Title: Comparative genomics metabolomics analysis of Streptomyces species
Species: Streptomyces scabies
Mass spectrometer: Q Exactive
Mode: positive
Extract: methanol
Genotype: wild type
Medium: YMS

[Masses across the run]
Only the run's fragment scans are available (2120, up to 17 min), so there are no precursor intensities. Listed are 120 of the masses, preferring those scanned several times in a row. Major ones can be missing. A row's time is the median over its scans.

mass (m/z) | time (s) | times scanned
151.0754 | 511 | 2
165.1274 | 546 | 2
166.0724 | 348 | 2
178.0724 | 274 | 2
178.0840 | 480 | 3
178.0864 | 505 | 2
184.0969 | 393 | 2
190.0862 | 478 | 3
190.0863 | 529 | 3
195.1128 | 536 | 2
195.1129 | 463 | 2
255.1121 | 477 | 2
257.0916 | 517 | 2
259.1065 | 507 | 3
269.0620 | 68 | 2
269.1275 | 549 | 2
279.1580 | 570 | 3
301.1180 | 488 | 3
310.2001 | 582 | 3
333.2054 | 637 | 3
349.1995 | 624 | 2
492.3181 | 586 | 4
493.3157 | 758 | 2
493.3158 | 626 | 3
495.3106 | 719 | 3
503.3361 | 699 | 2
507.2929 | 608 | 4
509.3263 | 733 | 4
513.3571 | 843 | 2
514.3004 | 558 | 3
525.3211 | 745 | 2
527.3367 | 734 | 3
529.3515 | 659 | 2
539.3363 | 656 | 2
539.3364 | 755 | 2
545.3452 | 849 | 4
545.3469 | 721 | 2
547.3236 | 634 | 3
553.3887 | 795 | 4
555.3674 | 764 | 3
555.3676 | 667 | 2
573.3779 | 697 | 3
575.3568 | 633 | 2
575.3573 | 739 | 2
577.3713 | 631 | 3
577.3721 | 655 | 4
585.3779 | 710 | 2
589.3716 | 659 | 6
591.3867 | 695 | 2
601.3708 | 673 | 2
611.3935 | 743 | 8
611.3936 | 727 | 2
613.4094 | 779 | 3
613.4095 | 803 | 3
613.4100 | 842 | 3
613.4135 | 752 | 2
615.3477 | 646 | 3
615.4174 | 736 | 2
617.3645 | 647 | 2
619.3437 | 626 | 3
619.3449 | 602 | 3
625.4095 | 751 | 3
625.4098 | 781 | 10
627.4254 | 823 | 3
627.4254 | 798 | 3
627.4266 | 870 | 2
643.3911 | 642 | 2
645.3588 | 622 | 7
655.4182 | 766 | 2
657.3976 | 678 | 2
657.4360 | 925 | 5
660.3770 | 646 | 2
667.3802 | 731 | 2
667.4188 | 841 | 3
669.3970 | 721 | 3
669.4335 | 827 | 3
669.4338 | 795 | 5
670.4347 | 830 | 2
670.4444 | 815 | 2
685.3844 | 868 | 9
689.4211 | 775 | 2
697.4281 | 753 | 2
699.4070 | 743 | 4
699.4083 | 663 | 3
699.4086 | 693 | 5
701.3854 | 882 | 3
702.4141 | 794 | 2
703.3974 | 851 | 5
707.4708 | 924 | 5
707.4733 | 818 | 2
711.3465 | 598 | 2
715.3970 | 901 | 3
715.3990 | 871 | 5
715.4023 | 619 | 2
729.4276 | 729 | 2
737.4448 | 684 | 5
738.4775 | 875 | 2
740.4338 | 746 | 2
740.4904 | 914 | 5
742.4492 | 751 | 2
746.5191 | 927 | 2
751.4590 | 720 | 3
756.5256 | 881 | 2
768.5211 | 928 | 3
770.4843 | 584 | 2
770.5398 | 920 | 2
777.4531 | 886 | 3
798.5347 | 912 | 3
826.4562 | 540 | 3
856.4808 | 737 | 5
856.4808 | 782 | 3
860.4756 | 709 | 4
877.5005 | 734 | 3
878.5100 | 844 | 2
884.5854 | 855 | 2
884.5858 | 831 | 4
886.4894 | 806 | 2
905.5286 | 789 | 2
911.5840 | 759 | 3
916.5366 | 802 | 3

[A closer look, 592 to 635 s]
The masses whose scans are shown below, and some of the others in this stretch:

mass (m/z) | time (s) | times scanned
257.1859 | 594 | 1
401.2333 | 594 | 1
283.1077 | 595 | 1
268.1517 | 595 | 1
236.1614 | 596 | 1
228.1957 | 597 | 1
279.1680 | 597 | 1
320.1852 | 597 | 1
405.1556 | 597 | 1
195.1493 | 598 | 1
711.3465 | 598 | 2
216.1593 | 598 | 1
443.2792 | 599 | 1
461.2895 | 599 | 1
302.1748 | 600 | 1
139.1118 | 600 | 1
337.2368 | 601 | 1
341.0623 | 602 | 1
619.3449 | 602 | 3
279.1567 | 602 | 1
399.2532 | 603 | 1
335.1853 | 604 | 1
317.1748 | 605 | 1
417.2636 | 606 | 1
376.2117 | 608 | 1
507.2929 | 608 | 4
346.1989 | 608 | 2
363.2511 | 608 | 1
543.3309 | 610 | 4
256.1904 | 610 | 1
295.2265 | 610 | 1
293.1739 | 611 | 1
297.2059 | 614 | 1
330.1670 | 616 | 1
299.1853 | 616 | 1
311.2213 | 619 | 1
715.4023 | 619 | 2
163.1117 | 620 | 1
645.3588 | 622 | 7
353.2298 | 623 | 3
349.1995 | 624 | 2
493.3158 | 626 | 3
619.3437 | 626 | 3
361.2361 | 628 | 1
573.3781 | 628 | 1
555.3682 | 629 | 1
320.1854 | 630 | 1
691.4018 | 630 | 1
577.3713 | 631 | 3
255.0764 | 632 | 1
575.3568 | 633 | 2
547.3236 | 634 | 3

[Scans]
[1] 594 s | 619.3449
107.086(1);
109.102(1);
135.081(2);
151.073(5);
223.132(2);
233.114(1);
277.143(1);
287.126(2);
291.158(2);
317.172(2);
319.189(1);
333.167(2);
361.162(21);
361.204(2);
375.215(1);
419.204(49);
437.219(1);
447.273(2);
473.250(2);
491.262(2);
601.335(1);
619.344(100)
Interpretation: Likely formula C32H52O10 ([M+Na]+, ion C32H52NaO10+).
Peak formulas, by exact mass:
- m/z 619.344 C32H52NaO10+ (precursor)
- m/z 491.262 C25H40NaO8+
- m/z 473.250 C25H38NaO7+
- m/z 419.204 C21H32NaO7+
- m/z 361.162 C18H26NaO6+
- m/z 333.167 C17H26NaO5+
- m/z 317.172 C17H26NaO4+
- m/z 287.126 C15H20NaO4+
- m/z 223.132 C11H20NaO3+
- m/z 151.073 C7H12NaO2+

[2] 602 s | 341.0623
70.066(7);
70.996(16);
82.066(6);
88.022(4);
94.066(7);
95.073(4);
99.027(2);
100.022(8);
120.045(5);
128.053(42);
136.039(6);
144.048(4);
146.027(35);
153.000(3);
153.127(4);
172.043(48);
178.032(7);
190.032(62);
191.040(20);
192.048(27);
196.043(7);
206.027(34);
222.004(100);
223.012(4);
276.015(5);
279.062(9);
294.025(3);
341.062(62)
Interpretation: Likely formula C14H16N2O4S2 ([M+H]+, ion C14H17N2O4S2+).
Peak formulas, by exact mass:
- m/z 341.062 C14H17N2O4S2+ (precursor)
- m/z 279.062 C13H15N2OS2+ (loss of CH2O3)
- m/z 276.015 C13H10NO2S2+
- m/z 222.004 C10H8NOS2+
- m/z 206.027 C10H8NO2S+
- m/z 196.043 C9H10NO2S+
- m/z 192.048 C10H10NOS+
- m/z 191.040 C10H9NOS+•
- m/z 190.032 C10H8NOS+
- m/z 178.032 C9H8NOS+
- m/z 172.043 C7H10NO2S+
- m/z 146.027 C5H8NO2S+
- m/z 144.048 C6H10NOS+
- m/z 136.039 C7H6NO2+
- m/z 128.053 C6H10NS+
- m/z 120.045 C7H6NO+
- m/z 100.022 C4H6NS+
- m/z 94.066 C6H8N+
- m/z 82.066 C5H8N+
- m/z 70.996 C3H3S+
- m/z 70.066 C4H8N+

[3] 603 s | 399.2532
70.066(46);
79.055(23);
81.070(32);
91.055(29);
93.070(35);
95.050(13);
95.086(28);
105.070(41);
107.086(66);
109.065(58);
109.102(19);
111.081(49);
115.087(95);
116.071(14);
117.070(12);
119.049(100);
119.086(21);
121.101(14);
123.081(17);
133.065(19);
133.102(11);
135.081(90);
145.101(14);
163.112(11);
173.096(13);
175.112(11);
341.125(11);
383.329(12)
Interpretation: Small ions: 173.096 C12H13O+, 163.112 C11H15O+, 145.101 C11H13+, 135.081 C9H11O+, 133.102 C10H13+, 123.081 C8H11O+, 121.101 C9H13+, 119.086 C9H11+, 117.070 C9H9+, 116.071 C5H10NO2+, 115.087 C5H11N2O+, 111.081 C7H11O+, 109.102 C8H13+, 109.065 C7H9O+, 107.086 C8H11+, 105.070 C8H9+, 95.086 C7H11+, 95.050 C6H7O+, 93.070 C7H9+, 91.055 C7H7+, 81.070 C6H9+, 79.055 C6H7+. Commonly read as 91.055 (benzyl or tropylium), though other structures fit. No formula scored well. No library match.

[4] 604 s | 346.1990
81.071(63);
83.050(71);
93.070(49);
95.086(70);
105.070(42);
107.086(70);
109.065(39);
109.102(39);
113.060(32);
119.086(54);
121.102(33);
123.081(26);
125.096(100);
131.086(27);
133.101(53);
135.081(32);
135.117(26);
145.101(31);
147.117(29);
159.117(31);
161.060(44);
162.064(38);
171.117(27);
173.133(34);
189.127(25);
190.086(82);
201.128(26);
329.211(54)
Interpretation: Small ions: 173.133 C13H17+, 159.117 C12H15+, 147.117 C11H15+, 145.101 C11H13+, 135.117 C10H15+, 135.081 C9H11O+, 133.101 C10H13+, 131.086 C10H11+, 125.096 C8H13O+, 123.081 C8H11O+, 121.102 C9H13+, 119.086 C9H11+, 113.060 C6H9O2+, 109.102 C8H13+, 109.065 C7H9O+, 107.086 C8H11+, 105.070 C8H9+, 95.086 C7H11+, 93.070 C7H9+. No formula scored well. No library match.

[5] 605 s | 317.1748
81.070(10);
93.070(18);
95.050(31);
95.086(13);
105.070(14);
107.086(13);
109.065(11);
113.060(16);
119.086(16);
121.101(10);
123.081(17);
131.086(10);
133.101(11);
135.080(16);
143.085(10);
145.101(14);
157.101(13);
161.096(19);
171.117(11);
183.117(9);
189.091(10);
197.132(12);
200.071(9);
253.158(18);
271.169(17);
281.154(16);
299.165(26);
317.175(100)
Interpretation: Ion formula C19H25O4+; adduct and structure open.
Peak formulas, by exact mass:
- m/z 317.175 C19H25O4+ (precursor)
- m/z 299.165 C19H23O3+ (loss of H2O)
- m/z 281.154 C19H21O2+ (loss of 2 H2O)
- m/z 271.169 C18H23O2+ (loss of CH2O2)
- m/z 253.158 C18H21O+ (loss of CH2O2 + H2O)
- m/z 197.132 C15H17+
- m/z 189.091 C12H13O2+
- m/z 183.117 C14H15+
- m/z 171.117 C13H15+
- m/z 161.096 C11H13O+
- m/z 157.101 C12H13+
- m/z 145.101 C11H13+
- m/z 143.085 C11H11+
- m/z 135.080 C9H11O+
- m/z 133.101 C10H13+
- m/z 131.086 C10H11+
- m/z 123.081 C8H11O+
- m/z 121.101 C9H13+
- m/z 119.086 C9H11+
- m/z 113.060 C6H9O2+
- m/z 109.065 C7H9O+
- m/z 107.086 C8H11+
- m/z 105.070 C8H9+
- m/z 95.086 C7H11+
- m/z 95.050 C6H7O+
- m/z 93.070 C7H9+
- m/z 81.070 C6H9+

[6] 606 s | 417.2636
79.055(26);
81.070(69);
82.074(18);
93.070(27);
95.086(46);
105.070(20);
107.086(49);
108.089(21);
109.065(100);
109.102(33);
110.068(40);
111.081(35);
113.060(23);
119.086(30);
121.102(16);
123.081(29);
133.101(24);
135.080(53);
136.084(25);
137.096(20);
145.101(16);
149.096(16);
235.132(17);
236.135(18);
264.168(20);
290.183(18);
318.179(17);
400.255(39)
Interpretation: Ion formula C25H37O5+; adduct and structure open.
Peak formulas, by exact mass:
- m/z 235.132 C14H19O3+
- m/z 149.096 C10H13O+
- m/z 145.101 C11H13+
- m/z 137.096 C9H13O+
- m/z 135.080 C9H11O+
- m/z 133.101 C10H13+
- m/z 123.081 C8H11O+
- m/z 121.102 C9H13+
- m/z 119.086 C9H11+
- m/z 113.060 C6H9O2+
- m/z 111.081 C7H11O+
- m/z 109.102 C8H13+
- m/z 109.065 C7H9O+
- m/z 107.086 C8H11+
- m/z 105.070 C8H9+
- m/z 95.086 C7H11+
- m/z 93.070 C7H9+
- m/z 81.070 C6H9+
- m/z 79.055 C6H7+

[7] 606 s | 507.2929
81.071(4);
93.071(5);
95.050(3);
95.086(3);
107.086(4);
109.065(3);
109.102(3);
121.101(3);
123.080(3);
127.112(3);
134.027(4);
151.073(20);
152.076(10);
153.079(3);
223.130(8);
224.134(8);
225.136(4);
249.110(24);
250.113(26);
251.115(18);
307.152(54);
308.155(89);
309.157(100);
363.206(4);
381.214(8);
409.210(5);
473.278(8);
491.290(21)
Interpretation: Ion formula C26H44NaO8+; adduct and structure open. This scan alone may not settle the call.

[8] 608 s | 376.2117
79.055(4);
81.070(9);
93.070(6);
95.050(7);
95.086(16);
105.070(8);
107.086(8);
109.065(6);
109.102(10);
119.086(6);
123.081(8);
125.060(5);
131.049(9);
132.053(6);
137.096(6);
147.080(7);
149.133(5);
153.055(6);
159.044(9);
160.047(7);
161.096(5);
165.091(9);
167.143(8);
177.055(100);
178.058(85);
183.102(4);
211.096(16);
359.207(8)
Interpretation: Tentative composition C21H30NO5+.
Peak formulas, by exact mass:
- m/z 211.096 C11H15O4+
- m/z 183.102 C10H15O3+
- m/z 177.055 C10H9O3+
- m/z 167.143 C11H19O+
- m/z 165.091 C10H13O2+
- m/z 161.096 C11H13O+
- m/z 159.044 C10H7O2+
- m/z 153.055 C8H9O3+
- m/z 149.133 C11H17+
- m/z 147.080 C10H11O+
- m/z 137.096 C9H13O+
- m/z 131.049 C9H7O+
- m/z 125.060 C7H9O2+
- m/z 123.081 C8H11O+
- m/z 119.086 C9H11+
- m/z 109.102 C8H13+
- m/z 109.065 C7H9O+
- m/z 107.086 C8H11+
- m/z 105.070 C8H9+
- m/z 95.086 C7H11+
- m/z 95.050 C6H7O+
- m/z 93.070 C7H9+
- m/z 81.070 C6H9+
- m/z 79.055 C6H7+

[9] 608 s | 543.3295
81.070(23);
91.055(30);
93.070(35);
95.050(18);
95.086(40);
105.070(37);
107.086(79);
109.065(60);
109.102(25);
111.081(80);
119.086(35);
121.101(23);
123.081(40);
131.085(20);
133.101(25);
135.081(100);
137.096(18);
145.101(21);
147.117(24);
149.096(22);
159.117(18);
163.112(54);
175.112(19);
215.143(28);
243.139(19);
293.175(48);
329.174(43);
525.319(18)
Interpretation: Ion formula C32H47O7+; adduct and structure open.
Peak formulas, by exact mass:
- m/z 329.174 C20H25O4+
- m/z 293.175 C17H25O4+
- m/z 243.139 C16H19O2+
- m/z 215.143 C15H19O+
- m/z 175.112 C12H15O+
- m/z 163.112 C11H15O+
- m/z 159.117 C12H15+
- m/z 149.096 C10H13O+
- m/z 147.117 C11H15+
- m/z 145.101 C11H13+
- m/z 137.096 C9H13O+
- m/z 135.081 C9H11O+
- m/z 133.101 C10H13+
- m/z 131.085 C10H11+
- m/z 123.081 C8H11O+
- m/z 121.101 C9H13+
- m/z 119.086 C9H11+
- m/z 111.081 C7H11O+
- m/z 109.102 C8H13+
- m/z 109.065 C7H9O+
- m/z 107.086 C8H11+
- m/z 105.070 C8H9+
- m/z 95.086 C7H11+
- m/z 95.050 C6H7O+
- m/z 93.070 C7H9+
- m/z 91.055 C7H7+
- m/z 81.070 C6H9+

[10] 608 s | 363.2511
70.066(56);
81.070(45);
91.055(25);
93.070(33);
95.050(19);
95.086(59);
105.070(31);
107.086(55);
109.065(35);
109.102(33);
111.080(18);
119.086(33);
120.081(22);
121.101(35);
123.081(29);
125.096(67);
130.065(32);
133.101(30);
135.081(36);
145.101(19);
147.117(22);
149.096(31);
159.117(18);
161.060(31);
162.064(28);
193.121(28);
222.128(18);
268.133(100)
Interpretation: Small ions: 159.117 C12H15+, 149.096 C10H13O+, 147.117 C11H15+, 145.101 C11H13+, 135.081 C9H11O+, 133.101 C10H13+, 130.065 C9H8N+, 125.096 C8H13O+, 123.081 C8H11O+, 121.101 C9H13+, 120.081 C8H10N+, 119.086 C9H11+, 111.080 C7H11O+, 109.102 C8H13+, 109.065 C7H9O+, 107.086 C8H11+, 105.070 C8H9+, 95.086 C7H11+, 95.050 C6H7O+, 93.070 C7H9+, 91.055 C7H7+, 81.070 C6H9+. Commonly read as 130.065 (indole methylene), 120.081 (phenylalanine immonium), 91.055 (benzyl or tropylium), though other structures fit. No formula scored well. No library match.

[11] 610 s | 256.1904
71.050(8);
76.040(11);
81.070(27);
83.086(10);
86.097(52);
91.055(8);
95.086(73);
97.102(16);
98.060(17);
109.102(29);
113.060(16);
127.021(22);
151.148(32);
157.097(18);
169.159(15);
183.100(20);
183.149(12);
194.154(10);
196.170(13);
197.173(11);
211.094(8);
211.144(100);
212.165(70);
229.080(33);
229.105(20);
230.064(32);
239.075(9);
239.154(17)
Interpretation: Tentative composition C14H26NO3+. This scan alone may not settle the call.
Peak formulas, by exact mass:
- m/z 212.165 C12H22NO2+ (loss of C2H4O)
- m/z 196.170 C12H22NO+ (loss of C2H4O2)
- m/z 194.154 C12H20NO+ (loss of C2H6O2)
- m/z 169.159 C11H21O+ (loss of C3H5NO2)
- m/z 151.148 C11H19+
- m/z 113.060 C6H9O2+
- m/z 109.102 C8H13+
- m/z 97.102 C7H13+
- m/z 95.086 C7H11+
- m/z 91.055 C7H7+
- m/z 83.086 C6H11+
- m/z 81.070 C6H9+
- m/z 71.050 C4H7O+

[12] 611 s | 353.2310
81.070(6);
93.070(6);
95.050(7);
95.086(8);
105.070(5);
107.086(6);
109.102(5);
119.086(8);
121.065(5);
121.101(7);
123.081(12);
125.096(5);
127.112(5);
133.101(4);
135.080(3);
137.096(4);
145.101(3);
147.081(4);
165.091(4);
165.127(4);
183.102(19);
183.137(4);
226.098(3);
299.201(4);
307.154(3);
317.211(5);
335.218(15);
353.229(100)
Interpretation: Mass differences fit 2 H2O to 317.211, 3 H2O to 299.201. Small ions: 165.127 C11H17O+, 165.091 C10H13O2+, 145.101 C11H13+, 137.096 C9H13O+, 135.080 C9H11O+, 133.101 C10H13+, 127.112 C8H15O+, 125.096 C8H13O+, 123.081 C8H11O+, 121.101 C9H13+, 121.065 C8H9O+, 119.086 C9H11+, 109.102 C8H13+, 107.086 C8H11+, 105.070 C8H9+, 95.086 C7H11+, 95.050 C6H7O+, 93.070 C7H9+, 81.070 C6H9+. No formula scored well. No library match.

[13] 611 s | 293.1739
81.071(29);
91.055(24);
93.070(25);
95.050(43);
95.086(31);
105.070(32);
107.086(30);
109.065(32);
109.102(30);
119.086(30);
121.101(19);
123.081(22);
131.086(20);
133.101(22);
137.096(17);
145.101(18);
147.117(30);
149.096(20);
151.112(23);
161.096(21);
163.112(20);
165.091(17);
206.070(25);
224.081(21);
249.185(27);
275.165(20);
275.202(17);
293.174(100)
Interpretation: Ion formula C17H25O4+; adduct and structure open.
Peak formulas, by exact mass:
- m/z 293.174 C17H25O4+ (precursor)
- m/z 275.165 C17H23O3+ (loss of H2O)
- m/z 249.185 C16H25O2+ (loss of CO2)
- m/z 165.091 C10H13O2+
- m/z 163.112 C11H15O+
- m/z 161.096 C11H13O+
- m/z 151.112 C10H15O+
- m/z 149.096 C10H13O+
- m/z 147.117 C11H15+
- m/z 145.101 C11H13+
- m/z 137.096 C9H13O+
- m/z 133.101 C10H13+
- m/z 131.086 C10H11+
- m/z 123.081 C8H11O+
- m/z 121.101 C9H13+
- m/z 119.086 C9H11+
- m/z 109.102 C8H13+
- m/z 109.065 C7H9O+
- m/z 107.086 C8H11+
- m/z 105.070 C8H9+
- m/z 95.086 C7H11+
- m/z 95.050 C6H7O+
- m/z 93.070 C7H9+
- m/z 91.055 C7H7+
- m/z 81.071 C6H9+

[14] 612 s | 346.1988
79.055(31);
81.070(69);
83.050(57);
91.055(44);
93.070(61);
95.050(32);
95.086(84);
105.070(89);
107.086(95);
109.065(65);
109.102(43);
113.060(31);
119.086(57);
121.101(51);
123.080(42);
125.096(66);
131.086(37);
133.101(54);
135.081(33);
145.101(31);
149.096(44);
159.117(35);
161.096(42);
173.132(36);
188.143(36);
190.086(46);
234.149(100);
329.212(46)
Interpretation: Small ions: 173.132 C13H17+, 161.096 C11H13O+, 159.117 C12H15+, 149.096 C10H13O+, 145.101 C11H13+, 135.081 C9H11O+, 133.101 C10H13+, 131.086 C10H11+, 125.096 C8H13O+, 123.080 C8H11O+, 121.101 C9H13+, 119.086 C9H11+, 113.060 C6H9O2+, 109.102 C8H13+, 109.065 C7H9O+, 107.086 C8H11+, 105.070 C8H9+, 95.086 C7H11+, 95.050 C6H7O+, 93.070 C7H9+, 91.055 C7H7+, 83.050 C5H7O+, 81.070 C6H9+. Commonly read as 91.055 (benzyl or tropylium), though other structures fit. Ranked ion formulas (unconfirmed): C18H29NNaO4+ 0.13. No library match.

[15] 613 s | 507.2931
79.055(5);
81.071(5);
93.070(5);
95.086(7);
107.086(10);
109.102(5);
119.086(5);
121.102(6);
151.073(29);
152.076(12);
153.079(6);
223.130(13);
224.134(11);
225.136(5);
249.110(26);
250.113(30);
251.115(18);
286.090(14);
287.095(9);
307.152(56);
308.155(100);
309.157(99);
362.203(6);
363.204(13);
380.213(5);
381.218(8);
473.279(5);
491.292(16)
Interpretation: Ion formula C26H44NaO8+; adduct and structure open. This scan alone may not settle the call.

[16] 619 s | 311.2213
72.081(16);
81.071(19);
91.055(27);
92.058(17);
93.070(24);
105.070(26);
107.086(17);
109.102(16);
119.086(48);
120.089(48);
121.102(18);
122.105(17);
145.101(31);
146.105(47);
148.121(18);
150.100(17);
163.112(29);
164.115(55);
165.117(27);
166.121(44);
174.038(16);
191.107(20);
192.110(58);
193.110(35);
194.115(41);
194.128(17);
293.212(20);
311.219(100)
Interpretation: Mass differences fit H2O to 293.212. Small ions: 163.112 C11H15O+, 121.102 C9H13+, 119.086 C9H11+, 109.102 C8H13+, 107.086 C8H11+, 105.070 C8H9+, 93.070 C7H9+, 91.055 C7H7+. Commonly read as 91.055 (benzyl or tropylium), though other structures fit. No formula scored well. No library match.

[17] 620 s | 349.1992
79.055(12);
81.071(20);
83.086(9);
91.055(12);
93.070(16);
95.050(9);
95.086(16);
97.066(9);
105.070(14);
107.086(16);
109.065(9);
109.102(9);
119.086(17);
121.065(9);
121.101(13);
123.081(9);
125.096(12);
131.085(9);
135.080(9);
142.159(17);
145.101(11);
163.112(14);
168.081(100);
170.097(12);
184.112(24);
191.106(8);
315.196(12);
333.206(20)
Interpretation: Small ions: 170.097 C12H12N+, 163.112 C11H15O+, 145.101 C11H13+, 142.159 C9H20N+, 131.085 C10H11+, 125.096 C8H13O+, 123.081 C8H11O+, 121.101 C9H13+, 121.065 C8H9O+, 119.086 C9H11+, 109.102 C8H13+, 109.065 C7H9O+, 107.086 C8H11+, 105.070 C8H9+, 95.086 C7H11+, 93.070 C7H9+, 91.055 C7H7+. No formula scored well. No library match.

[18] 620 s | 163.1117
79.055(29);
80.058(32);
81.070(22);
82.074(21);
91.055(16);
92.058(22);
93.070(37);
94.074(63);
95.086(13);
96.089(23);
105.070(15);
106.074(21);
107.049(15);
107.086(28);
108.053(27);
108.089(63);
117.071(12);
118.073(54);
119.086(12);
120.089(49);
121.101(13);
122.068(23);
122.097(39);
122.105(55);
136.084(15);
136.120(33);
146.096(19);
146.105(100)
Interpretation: Likely formula C11H14O ([M+H]+, ion C11H15O+). Much of the strong signal is not assigned to this ion.

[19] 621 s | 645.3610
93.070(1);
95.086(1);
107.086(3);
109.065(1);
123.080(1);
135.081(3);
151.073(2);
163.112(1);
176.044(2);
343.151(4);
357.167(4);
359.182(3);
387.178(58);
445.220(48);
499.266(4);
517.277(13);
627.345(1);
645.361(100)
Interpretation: Tentative composition C34H54NaO10+. Another ion of the same compound would help confirm this.
Peak formulas, by exact mass:
- m/z 645.361 C34H54NaO10+ (precursor)
- m/z 517.277 C27H42NaO8+
- m/z 499.266 C27H40NaO7+
- m/z 445.220 C23H34NaO7+
- m/z 387.178 C20H28NaO6+
- m/z 357.167 C19H26NaO5+
- m/z 343.151 C18H24NaO5+
- m/z 135.081 C9H11O+
- m/z 107.086 C8H11+

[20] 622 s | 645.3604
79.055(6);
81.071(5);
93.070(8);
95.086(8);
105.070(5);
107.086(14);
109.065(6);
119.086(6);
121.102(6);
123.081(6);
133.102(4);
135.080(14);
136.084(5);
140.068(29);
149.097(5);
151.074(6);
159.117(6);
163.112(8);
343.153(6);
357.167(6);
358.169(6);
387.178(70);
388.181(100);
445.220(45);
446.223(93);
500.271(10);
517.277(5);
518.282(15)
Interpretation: Small ions: 163.112 C11H15O+, 159.117 C12H15+, 149.097 C10H13O+, 135.080 C9H11O+, 119.086 C9H11+, 109.065 C7H9O+, 107.086 C8H11+, 105.070 C8H9+, 93.070 C7H9+. No formula scored well. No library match.

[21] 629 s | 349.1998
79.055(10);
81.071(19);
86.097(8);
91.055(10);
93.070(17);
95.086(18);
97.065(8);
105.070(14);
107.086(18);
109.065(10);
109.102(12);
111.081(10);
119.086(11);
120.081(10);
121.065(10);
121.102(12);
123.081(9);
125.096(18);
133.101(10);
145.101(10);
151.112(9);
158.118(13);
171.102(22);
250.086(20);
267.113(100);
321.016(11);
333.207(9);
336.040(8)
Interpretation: Tentative composition C20H29O5+. Another ion of the same compound would help confirm this.
Peak formulas, by exact mass:
- m/z 171.102 C9H15O3+
- m/z 151.112 C10H15O+
- m/z 145.101 C11H13+
- m/z 133.101 C10H13+
- m/z 125.096 C8H13O+
- m/z 123.081 C8H11O+
- m/z 121.102 C9H13+
- m/z 121.065 C8H9O+
- m/z 119.086 C9H11+
- m/z 111.081 C7H11O+
- m/z 109.102 C8H13+
- m/z 109.065 C7H9O+
- m/z 107.086 C8H11+
- m/z 105.070 C8H9+
- m/z 97.065 C6H9O+
- m/z 95.086 C7H11+
- m/z 93.070 C7H9+
- m/z 91.055 C7H7+
- m/z 81.071 C6H9+
- m/z 79.055 C6H7+

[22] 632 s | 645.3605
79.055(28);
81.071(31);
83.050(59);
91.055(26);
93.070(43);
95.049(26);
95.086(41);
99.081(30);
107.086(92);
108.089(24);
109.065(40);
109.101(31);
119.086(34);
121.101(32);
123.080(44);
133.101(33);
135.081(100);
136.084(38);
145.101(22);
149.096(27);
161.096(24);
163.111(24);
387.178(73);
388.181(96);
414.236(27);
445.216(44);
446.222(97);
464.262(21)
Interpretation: Small ions: 161.096 C11H13O+, 149.096 C10H13O+, 135.081 C9H11O+, 133.101 C10H13+, 123.080 C8H11O+, 121.101 C9H13+, 119.086 C9H11+, 109.101 C8H13+, 109.065 C7H9O+, 107.086 C8H11+, 99.081 C6H11O+, 95.086 C7H11+, 95.049 C6H7O+, 93.070 C7H9+, 91.055 C7H7+, 83.050 C5H7O+. Commonly read as 91.055 (benzyl or tropylium), though other structures fit. No formula scored well. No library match.

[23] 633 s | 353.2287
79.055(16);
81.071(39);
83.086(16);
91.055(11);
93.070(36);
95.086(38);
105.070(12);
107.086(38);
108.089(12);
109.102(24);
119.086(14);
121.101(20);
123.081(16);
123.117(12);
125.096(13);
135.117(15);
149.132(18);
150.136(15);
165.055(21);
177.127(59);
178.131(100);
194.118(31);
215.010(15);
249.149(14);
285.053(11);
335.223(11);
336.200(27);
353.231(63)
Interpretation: Small ions: 149.132 C11H17+, 135.117 C10H15+, 125.096 C8H13O+, 123.117 C9H15+, 123.081 C8H11O+, 121.101 C9H13+, 119.086 C9H11+, 109.102 C8H13+, 107.086 C8H11+, 105.070 C8H9+, 95.086 C7H11+, 93.070 C7H9+, 91.055 C7H7+. No formula scored well. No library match.

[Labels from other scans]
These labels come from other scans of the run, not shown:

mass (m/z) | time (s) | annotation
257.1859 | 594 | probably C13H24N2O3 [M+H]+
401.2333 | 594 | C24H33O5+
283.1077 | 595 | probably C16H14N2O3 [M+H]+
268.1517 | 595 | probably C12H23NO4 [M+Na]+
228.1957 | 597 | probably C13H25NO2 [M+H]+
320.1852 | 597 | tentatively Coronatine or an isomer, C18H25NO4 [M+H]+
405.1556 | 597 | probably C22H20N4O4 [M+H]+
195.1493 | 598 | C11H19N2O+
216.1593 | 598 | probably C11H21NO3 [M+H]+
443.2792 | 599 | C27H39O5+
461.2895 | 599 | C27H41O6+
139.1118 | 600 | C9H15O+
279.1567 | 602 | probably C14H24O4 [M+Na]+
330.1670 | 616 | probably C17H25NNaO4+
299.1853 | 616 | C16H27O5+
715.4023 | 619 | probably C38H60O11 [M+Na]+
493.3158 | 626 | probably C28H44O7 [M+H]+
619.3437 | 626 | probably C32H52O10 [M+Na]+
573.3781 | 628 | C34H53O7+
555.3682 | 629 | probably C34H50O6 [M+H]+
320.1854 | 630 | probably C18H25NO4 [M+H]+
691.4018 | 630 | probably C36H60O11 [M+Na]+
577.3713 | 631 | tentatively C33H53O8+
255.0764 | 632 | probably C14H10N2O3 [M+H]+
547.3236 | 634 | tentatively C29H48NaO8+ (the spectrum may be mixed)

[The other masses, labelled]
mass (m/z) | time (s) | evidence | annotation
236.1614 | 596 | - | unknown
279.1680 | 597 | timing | probably [M+Na]+ of the molecule that gives 257.1859 (C13H24N2O3)
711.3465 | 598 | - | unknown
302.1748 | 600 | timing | probably [M+H-H2O]+ of the molecule that gives 320.1852 (tentatively Coronatine or an isomer)
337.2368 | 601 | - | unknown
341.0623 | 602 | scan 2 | probably C14H16N2O4S2 [M+H]+
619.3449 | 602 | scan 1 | probably C32H52O10 [M+Na]+
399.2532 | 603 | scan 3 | unknown
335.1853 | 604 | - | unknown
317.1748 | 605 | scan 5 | C19H25O4+
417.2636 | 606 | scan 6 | C25H37O5+
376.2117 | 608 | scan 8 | tentatively C21H30NO5+
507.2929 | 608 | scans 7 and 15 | probably C26H44NaO8+
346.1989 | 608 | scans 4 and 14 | unknown
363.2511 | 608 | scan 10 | unknown
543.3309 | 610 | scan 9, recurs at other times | C32H47O7+ (perhaps background, or a peak's tail)
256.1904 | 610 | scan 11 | tentatively C14H26NO3+
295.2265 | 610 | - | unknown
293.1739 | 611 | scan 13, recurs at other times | C17H25O4+ (perhaps background, or a peak's tail)
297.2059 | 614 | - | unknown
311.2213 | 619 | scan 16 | unknown
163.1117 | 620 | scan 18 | probably C11H14O [M+H]+ (the spectrum may be mixed)
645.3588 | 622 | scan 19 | tentatively C34H54NaO10+
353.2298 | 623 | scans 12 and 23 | unknown
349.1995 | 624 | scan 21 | tentatively C20H29O5+
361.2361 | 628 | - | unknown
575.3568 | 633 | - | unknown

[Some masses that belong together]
- At 594 s, 2 masses probably come from one molecule, C13H24N2O3: 257.1859 [M+H]+ and 279.1680 [M+Na]+.
- At 597 s, 2 masses probably come from one molecule, tentatively Coronatine or an isomer (C18H25NO4): 320.1852 [M+H]+ and 302.1748 [M+H-H2O]+.